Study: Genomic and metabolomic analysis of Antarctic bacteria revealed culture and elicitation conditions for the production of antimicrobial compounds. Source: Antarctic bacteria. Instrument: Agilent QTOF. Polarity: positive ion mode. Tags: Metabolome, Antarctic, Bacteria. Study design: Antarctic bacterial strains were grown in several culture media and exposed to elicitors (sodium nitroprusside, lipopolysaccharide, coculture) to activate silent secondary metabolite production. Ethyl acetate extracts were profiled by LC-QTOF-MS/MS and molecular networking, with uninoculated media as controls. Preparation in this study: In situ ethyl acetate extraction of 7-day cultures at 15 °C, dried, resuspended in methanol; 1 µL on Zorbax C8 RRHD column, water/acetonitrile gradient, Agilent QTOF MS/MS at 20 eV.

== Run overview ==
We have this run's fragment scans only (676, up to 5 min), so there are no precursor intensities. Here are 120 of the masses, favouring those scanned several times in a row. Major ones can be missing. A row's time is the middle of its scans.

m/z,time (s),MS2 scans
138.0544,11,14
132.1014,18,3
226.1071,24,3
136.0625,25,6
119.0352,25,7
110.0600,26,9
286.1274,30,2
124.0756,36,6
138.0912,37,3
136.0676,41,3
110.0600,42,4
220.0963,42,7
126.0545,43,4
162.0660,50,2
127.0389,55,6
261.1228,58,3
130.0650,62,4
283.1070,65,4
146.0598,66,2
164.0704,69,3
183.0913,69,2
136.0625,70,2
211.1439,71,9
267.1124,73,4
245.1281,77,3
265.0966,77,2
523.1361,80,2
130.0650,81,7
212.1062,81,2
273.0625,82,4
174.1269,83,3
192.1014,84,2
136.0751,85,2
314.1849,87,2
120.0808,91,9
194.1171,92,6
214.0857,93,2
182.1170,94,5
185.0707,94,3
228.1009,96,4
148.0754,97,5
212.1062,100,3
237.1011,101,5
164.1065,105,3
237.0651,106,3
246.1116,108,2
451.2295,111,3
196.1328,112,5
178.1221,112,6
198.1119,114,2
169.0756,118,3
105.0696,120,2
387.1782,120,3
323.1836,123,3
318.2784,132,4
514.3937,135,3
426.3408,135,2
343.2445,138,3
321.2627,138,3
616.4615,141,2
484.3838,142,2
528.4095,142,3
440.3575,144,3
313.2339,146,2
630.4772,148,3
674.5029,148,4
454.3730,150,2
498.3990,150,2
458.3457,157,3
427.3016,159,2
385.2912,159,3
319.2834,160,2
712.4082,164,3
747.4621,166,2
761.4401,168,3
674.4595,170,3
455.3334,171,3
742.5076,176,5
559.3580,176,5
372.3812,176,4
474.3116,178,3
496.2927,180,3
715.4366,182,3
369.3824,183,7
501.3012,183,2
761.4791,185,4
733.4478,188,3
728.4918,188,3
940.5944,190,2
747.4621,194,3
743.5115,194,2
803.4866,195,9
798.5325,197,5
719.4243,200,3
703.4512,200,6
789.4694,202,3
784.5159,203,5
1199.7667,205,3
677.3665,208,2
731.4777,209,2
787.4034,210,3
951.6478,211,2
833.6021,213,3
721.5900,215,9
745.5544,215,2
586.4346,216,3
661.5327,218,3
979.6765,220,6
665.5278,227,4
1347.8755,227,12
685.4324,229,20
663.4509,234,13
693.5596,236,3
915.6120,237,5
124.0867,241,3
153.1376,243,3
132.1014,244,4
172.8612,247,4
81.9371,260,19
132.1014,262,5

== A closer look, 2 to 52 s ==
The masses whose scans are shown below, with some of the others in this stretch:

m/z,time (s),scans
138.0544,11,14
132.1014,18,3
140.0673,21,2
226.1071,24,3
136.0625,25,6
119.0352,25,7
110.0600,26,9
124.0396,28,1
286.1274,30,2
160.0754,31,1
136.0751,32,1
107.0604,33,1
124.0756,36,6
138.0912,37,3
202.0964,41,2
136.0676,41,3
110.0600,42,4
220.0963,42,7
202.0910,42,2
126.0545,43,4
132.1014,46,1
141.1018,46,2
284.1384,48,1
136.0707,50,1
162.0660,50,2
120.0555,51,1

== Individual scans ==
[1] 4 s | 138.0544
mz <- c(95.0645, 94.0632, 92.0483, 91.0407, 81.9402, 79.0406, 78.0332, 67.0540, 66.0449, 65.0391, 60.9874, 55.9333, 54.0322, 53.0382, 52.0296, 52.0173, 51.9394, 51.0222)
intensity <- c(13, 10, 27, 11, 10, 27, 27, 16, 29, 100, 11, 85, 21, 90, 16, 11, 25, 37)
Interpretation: Best ion formula, uncertain: C7H8NO2+. (p = 0.64). Likely class: Pyridines and derivatives.
Assigned peaks: 94.0632 C6H8N+ | 92.0483 C6H6N+ | 78.0332 C5H4N+ | 67.0540 C5H7+ | 65.0391 C5H5+ | 54.0322 C3H4N+ | 53.0382 C4H5+ | 52.0173 C3H2N+ | 51.0222 C4H3+

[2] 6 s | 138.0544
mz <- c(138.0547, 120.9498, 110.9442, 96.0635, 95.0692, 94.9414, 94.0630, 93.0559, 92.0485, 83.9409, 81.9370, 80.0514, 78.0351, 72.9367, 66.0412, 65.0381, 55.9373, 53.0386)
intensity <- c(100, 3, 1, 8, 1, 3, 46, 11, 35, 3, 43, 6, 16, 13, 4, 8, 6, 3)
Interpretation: The ion is C7H8NO2+.

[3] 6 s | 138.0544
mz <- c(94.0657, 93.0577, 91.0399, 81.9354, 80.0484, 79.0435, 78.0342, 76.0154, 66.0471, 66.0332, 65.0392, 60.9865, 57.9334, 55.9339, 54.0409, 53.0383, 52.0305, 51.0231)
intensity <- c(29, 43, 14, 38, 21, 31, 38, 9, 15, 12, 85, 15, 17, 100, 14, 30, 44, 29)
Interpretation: The ion is C7H8NO2+. (p = 1.00). Likely class: Pyridines and derivatives.
Assigned peaks: 94.0657 C6H8N+ | 80.0484 C5H6N+ | 78.0342 C5H4N+ | 66.0332 C4H4N+ | 65.0392 C5H5+ | 53.0383 C4H5+ | 51.0231 C4H3+

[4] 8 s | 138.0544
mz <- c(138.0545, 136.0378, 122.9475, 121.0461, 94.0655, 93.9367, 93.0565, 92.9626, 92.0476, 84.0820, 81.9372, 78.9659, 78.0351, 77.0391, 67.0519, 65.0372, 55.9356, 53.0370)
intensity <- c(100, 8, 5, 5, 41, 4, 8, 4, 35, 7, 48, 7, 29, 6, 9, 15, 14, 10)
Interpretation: The ion is C7H8NO2+. (p = 1.00). Likely class: Pyridines and derivatives.
Assigned peaks: 138.0545 C7H8NO2+ precursor | 94.0655 C6H8N+ | 92.0476 C6H6N+ | 78.0351 C5H4N+ | 77.0391 C6H5+ | 65.0372 C5H5+ | 53.0370 C4H5+

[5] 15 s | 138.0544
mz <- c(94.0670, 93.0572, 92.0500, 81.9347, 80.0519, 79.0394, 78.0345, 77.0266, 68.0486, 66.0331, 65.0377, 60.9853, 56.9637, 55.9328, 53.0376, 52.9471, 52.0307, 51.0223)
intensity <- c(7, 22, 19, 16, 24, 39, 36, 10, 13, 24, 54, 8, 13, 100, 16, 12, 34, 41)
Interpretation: The ion is C7H8NO2+. (p = 1.00). Likely class: Pyridines and derivatives.
Assigned peaks: 92.0500 C6H6N+ | 78.0345 C5H4N+ | 68.0486 C4H6N+ | 66.0331 C4H4N+ | 65.0377 C5H5+ | 53.0376 C4H5+ | 51.0223 C4H3+

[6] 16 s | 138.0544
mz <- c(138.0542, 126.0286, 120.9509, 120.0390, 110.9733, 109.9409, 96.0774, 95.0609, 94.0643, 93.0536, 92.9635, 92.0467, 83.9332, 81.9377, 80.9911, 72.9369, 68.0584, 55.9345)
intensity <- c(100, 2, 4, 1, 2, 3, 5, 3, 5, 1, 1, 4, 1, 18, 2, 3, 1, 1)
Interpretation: The ion is C7H8NO2+. A better scan would help confirm this.

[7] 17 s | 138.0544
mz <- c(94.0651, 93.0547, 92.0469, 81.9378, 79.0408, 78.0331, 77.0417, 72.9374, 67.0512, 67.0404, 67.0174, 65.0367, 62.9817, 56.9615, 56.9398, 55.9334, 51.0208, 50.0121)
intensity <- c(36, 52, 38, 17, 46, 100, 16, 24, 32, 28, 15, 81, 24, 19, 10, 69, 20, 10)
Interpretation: The ion is C7H8NO2+. A better scan would help confirm this.

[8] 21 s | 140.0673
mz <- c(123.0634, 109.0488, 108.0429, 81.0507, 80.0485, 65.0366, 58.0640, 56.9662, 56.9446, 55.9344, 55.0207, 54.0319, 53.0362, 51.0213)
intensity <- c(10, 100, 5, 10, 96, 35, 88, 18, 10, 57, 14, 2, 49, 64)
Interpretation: Likely formula C5H11NO2 ([M+Na]+, ion C5H11NNaO2+). This ion alone may not settle the call. (p = 0.85).
Assigned peaks: 108.0429 C4H7NNaO+ | 58.0640 C3H8N+

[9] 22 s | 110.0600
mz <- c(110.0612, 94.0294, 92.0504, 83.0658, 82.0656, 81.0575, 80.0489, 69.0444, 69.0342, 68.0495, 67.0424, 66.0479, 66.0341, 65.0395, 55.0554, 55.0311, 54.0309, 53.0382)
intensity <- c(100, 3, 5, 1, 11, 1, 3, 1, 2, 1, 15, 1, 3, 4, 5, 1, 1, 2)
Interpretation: Tentative: 6-Methyl-3-hydroxypyridine (C6H7NO, [M+H]+), Cc1ccc(O)cn1, or a close isomer. Belongs to Organoheterocyclic compounds / Pyridines and derivatives.
Assigned peaks: 110.0612 C6H8NO+ precursor | 94.0294 C5H4NO+ | 92.0504 C6H6N+ | 82.0656 C5H8N+ | 80.0489 C5H6N+ | 65.0395 C5H5+ | 55.0554 C4H7+ | 53.0382 C4H5+

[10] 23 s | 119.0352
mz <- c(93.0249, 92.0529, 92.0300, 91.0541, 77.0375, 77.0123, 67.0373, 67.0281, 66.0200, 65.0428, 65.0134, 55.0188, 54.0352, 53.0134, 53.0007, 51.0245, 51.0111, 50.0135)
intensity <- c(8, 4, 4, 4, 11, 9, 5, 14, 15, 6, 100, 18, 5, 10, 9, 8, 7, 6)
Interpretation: Likely formula C5H2N4 ([M+H]+, ion C5H3N4+). A better scan would help confirm this. (p = 0.84).
Chance of each structure for C5H2N4 [M+H]+: 0.11 1H-imidazole-4,5-dicarbonitrile, N#Cc1nc[nH]c1C#N | 0.89 something else
Assigned peaks: 77.0123 C4HN2+ | 65.0134 C3HN2+ | 53.0134 C2HN2+

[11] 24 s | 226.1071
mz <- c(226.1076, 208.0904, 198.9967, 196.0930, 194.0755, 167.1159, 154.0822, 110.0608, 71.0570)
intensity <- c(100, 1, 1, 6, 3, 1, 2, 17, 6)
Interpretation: Likely formula C11H15NO4 ([M+H]+, ion C11H16NO4+). A better scan would help confirm this. (p = 0.76).
Assigned peaks: 226.1076 C11H16NO4+ precursor | 110.0608 C6H8NO+

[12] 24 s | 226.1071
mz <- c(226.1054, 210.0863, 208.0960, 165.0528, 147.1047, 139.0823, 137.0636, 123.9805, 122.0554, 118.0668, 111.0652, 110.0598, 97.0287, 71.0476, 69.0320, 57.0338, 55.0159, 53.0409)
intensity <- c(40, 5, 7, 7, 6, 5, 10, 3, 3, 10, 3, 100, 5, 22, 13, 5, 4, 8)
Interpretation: Likely formula C11H15NO4 ([M+H]+, ion C11H16NO4+). (p = 0.81).
Assigned peaks: 226.1054 C11H16NO4+ precursor | 208.0960 C11H14NO3+ | 165.0528 C9H9O3+ | 110.0598 C6H8NO+ | 97.0287 C5H5O2+ | 71.0476 C4H7O+ | 69.0320 C4H5O+ | 57.0338 C3H5O+

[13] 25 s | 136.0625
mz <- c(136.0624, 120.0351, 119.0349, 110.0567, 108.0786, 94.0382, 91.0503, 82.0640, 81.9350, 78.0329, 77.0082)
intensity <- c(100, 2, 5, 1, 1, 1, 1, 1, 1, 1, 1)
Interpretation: The ion is C5H6N5+. A better scan would help confirm this.

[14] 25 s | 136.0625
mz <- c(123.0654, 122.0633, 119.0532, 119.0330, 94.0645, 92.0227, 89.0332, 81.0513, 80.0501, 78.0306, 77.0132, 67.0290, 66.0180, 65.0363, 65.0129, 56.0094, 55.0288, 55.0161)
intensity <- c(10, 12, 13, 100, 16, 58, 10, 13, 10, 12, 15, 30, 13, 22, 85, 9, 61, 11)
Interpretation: The ion is C5H6N5+. (p = 0.99).
Assigned peaks: 92.0227 C4H2N3+ | 77.0132 C4HN2+ | 67.0290 C3H3N2+ | 65.0129 C3HN2+ | 55.0288 C2H3N2+

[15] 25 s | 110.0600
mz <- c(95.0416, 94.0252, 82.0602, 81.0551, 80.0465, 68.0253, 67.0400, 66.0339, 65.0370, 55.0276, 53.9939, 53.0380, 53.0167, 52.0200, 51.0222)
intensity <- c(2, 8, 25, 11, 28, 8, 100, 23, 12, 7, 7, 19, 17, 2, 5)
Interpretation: Likely formula C6H7NO ([M+H]+, ion C6H8NO+). (p = 0.93). Likely class: Pyridines and derivatives. A better scan would help confirm this.
Chance of each structure for C6H7NO [M+H]+: 0.32 6-Methyl-3-hydroxypyridine, Cc1ccc(O)cn1 | 0.68 something else
Assigned peaks: 66.0339 C4H4N+ | 65.0370 C5H5+ | 53.0380 C4H5+ | 51.0222 C4H3+

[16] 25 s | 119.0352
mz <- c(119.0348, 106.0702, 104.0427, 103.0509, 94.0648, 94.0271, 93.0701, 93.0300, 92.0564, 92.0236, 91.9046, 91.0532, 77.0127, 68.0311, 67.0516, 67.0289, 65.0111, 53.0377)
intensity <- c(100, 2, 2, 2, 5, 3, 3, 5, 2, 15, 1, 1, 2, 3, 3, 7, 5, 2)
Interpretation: Likely formula C5H2N4 ([M+H]+, ion C5H3N4+).

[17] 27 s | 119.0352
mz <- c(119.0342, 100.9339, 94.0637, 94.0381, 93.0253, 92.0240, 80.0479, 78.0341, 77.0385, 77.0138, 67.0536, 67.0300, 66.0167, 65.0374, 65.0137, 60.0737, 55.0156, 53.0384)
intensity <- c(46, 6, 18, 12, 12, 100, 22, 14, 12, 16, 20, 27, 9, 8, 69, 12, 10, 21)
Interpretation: Likely formula C5H2N4 ([M+H]+, ion C5H3N4+). (p = 0.90).
Chance of each structure for C5H2N4 [M+H]+: 0.13 1H-imidazole-4,5-dicarbonitrile, N#Cc1nc[nH]c1C#N | 0.87 something else
Assigned peaks: 119.0342 C5H3N4+ precursor | 92.0240 C4H2N3+ | 77.0138 C4HN2+ | 65.0137 C3HN2+

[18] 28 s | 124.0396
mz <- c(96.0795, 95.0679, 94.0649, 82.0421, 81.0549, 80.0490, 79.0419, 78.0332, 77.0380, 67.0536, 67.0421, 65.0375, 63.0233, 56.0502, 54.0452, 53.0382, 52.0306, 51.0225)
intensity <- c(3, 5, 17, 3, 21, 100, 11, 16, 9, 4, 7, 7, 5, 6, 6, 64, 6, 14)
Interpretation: Likely formula C6H5NO2 ([M+H]+, ion C6H6NO2+). (p = 0.80).
Chance of each structure: 0.22 nicotinic acid, O=C(O)c1cccnc1 as [M+H]+ | 0.14 pyridin-1-ium-1-carboxylic acid, O=C(O)[n+]1ccccc1 as [M]+ | 0.03 3-hydroxy-3,4-dihydropyridine-2-carboxylic acid, O=C(O)C1=NC=CCC1O as [M+H-H2O]+ | 0.61 something else
Assigned peaks: 80.0490 C5H6N+ | 78.0332 C5H4N+ | 65.0375 C5H5+ | 63.0233 C5H3+ | 53.0382 C4H5+ | 51.0225 C4H3+

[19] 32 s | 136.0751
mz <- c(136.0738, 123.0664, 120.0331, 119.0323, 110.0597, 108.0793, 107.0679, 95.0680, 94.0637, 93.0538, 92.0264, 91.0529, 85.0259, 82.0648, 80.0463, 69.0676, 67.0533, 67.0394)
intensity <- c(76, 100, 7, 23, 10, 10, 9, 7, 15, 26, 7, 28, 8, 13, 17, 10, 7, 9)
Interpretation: The ion is C8H10NO+. (p = 0.99).
Assigned peaks: 136.0738 C8H10NO+ precursor | 110.0597 C6H8NO+ | 108.0793 C7H10N+ | 94.0637 C6H8N+ | 91.0529 C7H7+ | 82.0648 C5H8N+ | 67.0533 C5H7+

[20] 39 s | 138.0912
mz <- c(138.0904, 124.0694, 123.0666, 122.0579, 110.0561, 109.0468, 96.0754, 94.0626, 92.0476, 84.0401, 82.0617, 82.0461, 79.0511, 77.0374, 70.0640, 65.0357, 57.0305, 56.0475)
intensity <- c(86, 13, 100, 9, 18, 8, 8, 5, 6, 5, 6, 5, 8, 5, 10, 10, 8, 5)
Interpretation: Likely formula C8H11NO ([M+H]+, ion C8H12NO+). (p = 0.95).
Chance of each structure for C8H11NO [M+H]+: 0.15 4-Dimethylaminophenol, CN(C)c1ccc(O)cc1 | 0.09 2-Methoxy-5-methylaniline, COc1ccc(C)cc1N | 0.05 2-ethyl-1-methylpyridin-4-one, CCc1cc(=O)ccn1C | 0.05 2-Ethyl-3-hydroxy-6-methylpyridine, CCc1nc(C)ccc1O | 0.03 2-ethyl-4-methylpyridin-3-ol, CCc1nccc(C)c1O | 0.63 something else
Assigned peaks: 138.0904 C8H12NO+ precursor | 92.0476 C6H6N+ | 77.0374 C6H5+ | 70.0640 C4H8N+

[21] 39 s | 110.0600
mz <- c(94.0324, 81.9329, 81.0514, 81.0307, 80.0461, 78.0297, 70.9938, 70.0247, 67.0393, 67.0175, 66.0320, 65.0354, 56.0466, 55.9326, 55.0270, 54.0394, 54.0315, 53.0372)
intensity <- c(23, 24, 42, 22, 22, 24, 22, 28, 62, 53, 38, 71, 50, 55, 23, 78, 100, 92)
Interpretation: Best ion formula, uncertain: C6H8NO+. Much of the strong signal is not assigned to this ion.

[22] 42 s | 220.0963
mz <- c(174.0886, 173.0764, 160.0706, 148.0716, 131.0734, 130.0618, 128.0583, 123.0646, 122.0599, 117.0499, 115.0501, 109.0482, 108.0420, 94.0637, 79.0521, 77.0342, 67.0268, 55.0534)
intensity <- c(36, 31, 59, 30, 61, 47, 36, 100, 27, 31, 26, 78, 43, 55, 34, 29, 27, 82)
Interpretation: Best ion formula, uncertain: C12H14NO3+. Much of the strong signal is not assigned to this ion.

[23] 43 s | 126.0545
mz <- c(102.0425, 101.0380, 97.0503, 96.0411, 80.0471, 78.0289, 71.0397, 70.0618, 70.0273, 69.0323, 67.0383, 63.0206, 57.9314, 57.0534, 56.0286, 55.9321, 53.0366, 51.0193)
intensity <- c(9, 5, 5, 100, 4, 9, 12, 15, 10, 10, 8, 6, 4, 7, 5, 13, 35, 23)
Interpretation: Likely formula C6H7NO2 ([M+H]+, ion C6H8NO2+).

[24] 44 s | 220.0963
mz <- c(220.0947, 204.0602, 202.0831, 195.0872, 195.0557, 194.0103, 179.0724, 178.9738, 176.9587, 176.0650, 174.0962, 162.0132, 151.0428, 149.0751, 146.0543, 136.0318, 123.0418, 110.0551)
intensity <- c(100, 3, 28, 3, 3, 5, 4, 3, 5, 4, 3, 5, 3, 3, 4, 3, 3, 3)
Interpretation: Best ion formula, uncertain: C12H14NO3+.

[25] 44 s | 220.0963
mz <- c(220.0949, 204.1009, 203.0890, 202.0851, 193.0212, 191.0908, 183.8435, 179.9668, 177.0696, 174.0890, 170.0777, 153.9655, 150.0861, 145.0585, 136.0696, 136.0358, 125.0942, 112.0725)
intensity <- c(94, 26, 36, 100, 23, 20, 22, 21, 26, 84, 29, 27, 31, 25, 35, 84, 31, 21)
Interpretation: The ion is C12H14NO3+. Much of the strong signal is not assigned to this ion.

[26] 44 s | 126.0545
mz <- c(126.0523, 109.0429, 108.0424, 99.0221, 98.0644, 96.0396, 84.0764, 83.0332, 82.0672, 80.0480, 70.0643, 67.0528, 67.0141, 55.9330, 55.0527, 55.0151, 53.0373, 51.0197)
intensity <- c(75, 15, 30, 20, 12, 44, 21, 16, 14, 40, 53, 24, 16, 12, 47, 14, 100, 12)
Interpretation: Precursor loses CH2O2 to 80.0480. Formula candidates: C6H8NO2+ 0.82. Top candidate: [M+H]+ of C6H7NO2. If C6H8NO2+: fragments: 80.0480 C5H6N+, 70.0643 C4H8N+, 67.0528 C5H7+, 55.0527 C4H7+, 53.0373 C4H5+. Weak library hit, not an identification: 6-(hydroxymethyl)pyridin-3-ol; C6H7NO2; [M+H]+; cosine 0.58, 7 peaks.

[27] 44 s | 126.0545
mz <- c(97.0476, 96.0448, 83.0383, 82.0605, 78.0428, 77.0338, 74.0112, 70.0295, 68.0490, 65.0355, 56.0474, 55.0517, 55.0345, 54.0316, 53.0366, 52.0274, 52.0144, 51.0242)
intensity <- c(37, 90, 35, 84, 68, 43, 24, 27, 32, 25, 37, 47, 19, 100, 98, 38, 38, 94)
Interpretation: The ion is C6H8NO2+. Much of the strong signal is not assigned to this ion.

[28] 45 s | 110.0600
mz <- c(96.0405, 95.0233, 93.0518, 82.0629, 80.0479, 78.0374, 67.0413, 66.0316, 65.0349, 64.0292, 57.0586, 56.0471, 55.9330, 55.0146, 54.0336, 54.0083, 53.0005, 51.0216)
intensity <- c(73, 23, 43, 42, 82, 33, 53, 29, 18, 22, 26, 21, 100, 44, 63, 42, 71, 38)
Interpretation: Likely formula C6H7NO ([M+H]+, ion C6H8NO+).

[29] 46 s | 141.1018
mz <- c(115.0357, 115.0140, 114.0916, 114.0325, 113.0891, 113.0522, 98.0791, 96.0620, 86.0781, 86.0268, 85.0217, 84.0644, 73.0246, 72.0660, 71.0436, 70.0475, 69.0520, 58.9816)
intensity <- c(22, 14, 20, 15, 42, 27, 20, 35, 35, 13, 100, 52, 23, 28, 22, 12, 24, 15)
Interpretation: Best ion formula, uncertain: C7H13N2O+. A better scan would help confirm this. Much of the strong signal is not assigned to this ion.

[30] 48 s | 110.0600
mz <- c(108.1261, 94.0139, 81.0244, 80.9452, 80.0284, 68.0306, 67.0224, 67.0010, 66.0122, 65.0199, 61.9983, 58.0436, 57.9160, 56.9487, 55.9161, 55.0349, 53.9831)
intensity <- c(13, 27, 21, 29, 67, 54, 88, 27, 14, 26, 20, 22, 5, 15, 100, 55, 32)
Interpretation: Best ion formula, uncertain: C6H8NO+. A better scan would help confirm this. Much of the strong signal is not assigned to this ion.

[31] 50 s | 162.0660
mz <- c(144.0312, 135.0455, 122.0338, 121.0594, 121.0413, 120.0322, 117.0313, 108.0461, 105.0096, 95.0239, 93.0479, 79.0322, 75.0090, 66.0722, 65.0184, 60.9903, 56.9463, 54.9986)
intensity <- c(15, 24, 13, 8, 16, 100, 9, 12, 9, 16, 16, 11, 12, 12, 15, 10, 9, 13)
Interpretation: Likely formula C8H7N3O ([M+H]+, ion C8H8N3O+). A better scan would help confirm this. (p = 0.88).
Chance of each structure for C8H7N3O [M+H]+: 0.11 4-Acetylimidazo[4,5-c]pyridine, CC(=O)c1nccc2nc[nH]c12 | 0.05 1-(7H-pyrrolo[2,3-d]pyrimidin-2-yl)ethanone, CC(=O)c1ncc2cc[nH]c2n1 | 0.84 something else
Assigned peaks: 122.0338 C5H4N3O+ | 95.0239 C4H3N2O+

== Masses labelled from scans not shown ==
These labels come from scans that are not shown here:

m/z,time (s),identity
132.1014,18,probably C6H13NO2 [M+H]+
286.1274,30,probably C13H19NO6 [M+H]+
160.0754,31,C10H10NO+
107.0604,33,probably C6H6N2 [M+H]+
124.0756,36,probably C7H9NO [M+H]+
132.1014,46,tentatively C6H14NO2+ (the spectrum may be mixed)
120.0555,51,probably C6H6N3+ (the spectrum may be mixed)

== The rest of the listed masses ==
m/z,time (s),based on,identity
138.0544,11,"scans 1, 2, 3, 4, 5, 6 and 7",tentatively C7H8NO2+
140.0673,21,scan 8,probably C5H11NO2 [M+Na]+
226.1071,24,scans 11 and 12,probably C11H15NO4 [M+H]+
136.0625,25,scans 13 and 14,probably C5H6N5+
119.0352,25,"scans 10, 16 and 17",probably C5H2N4 [M+H]+
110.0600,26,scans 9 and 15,"tentatively 6-Methyl-3-hydroxypyridine or an isomer, C6H7NO [M+H]+"
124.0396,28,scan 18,probably C6H5NO2 [M+H]+
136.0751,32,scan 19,C8H10NO+
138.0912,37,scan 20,probably C8H11NO [M+H]+
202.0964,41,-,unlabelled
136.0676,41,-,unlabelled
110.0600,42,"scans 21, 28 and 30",probably C6H7NO [M+H]+
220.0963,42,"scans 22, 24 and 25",tentatively C12H14NO3+ (the spectrum may be mixed)
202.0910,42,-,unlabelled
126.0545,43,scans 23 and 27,probably C6H7NO2 [M+H]+
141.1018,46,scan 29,tentatively C7H13N2O+ (the spectrum may be mixed)
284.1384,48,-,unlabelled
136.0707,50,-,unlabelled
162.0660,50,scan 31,probably C8H7N3O [M+H]+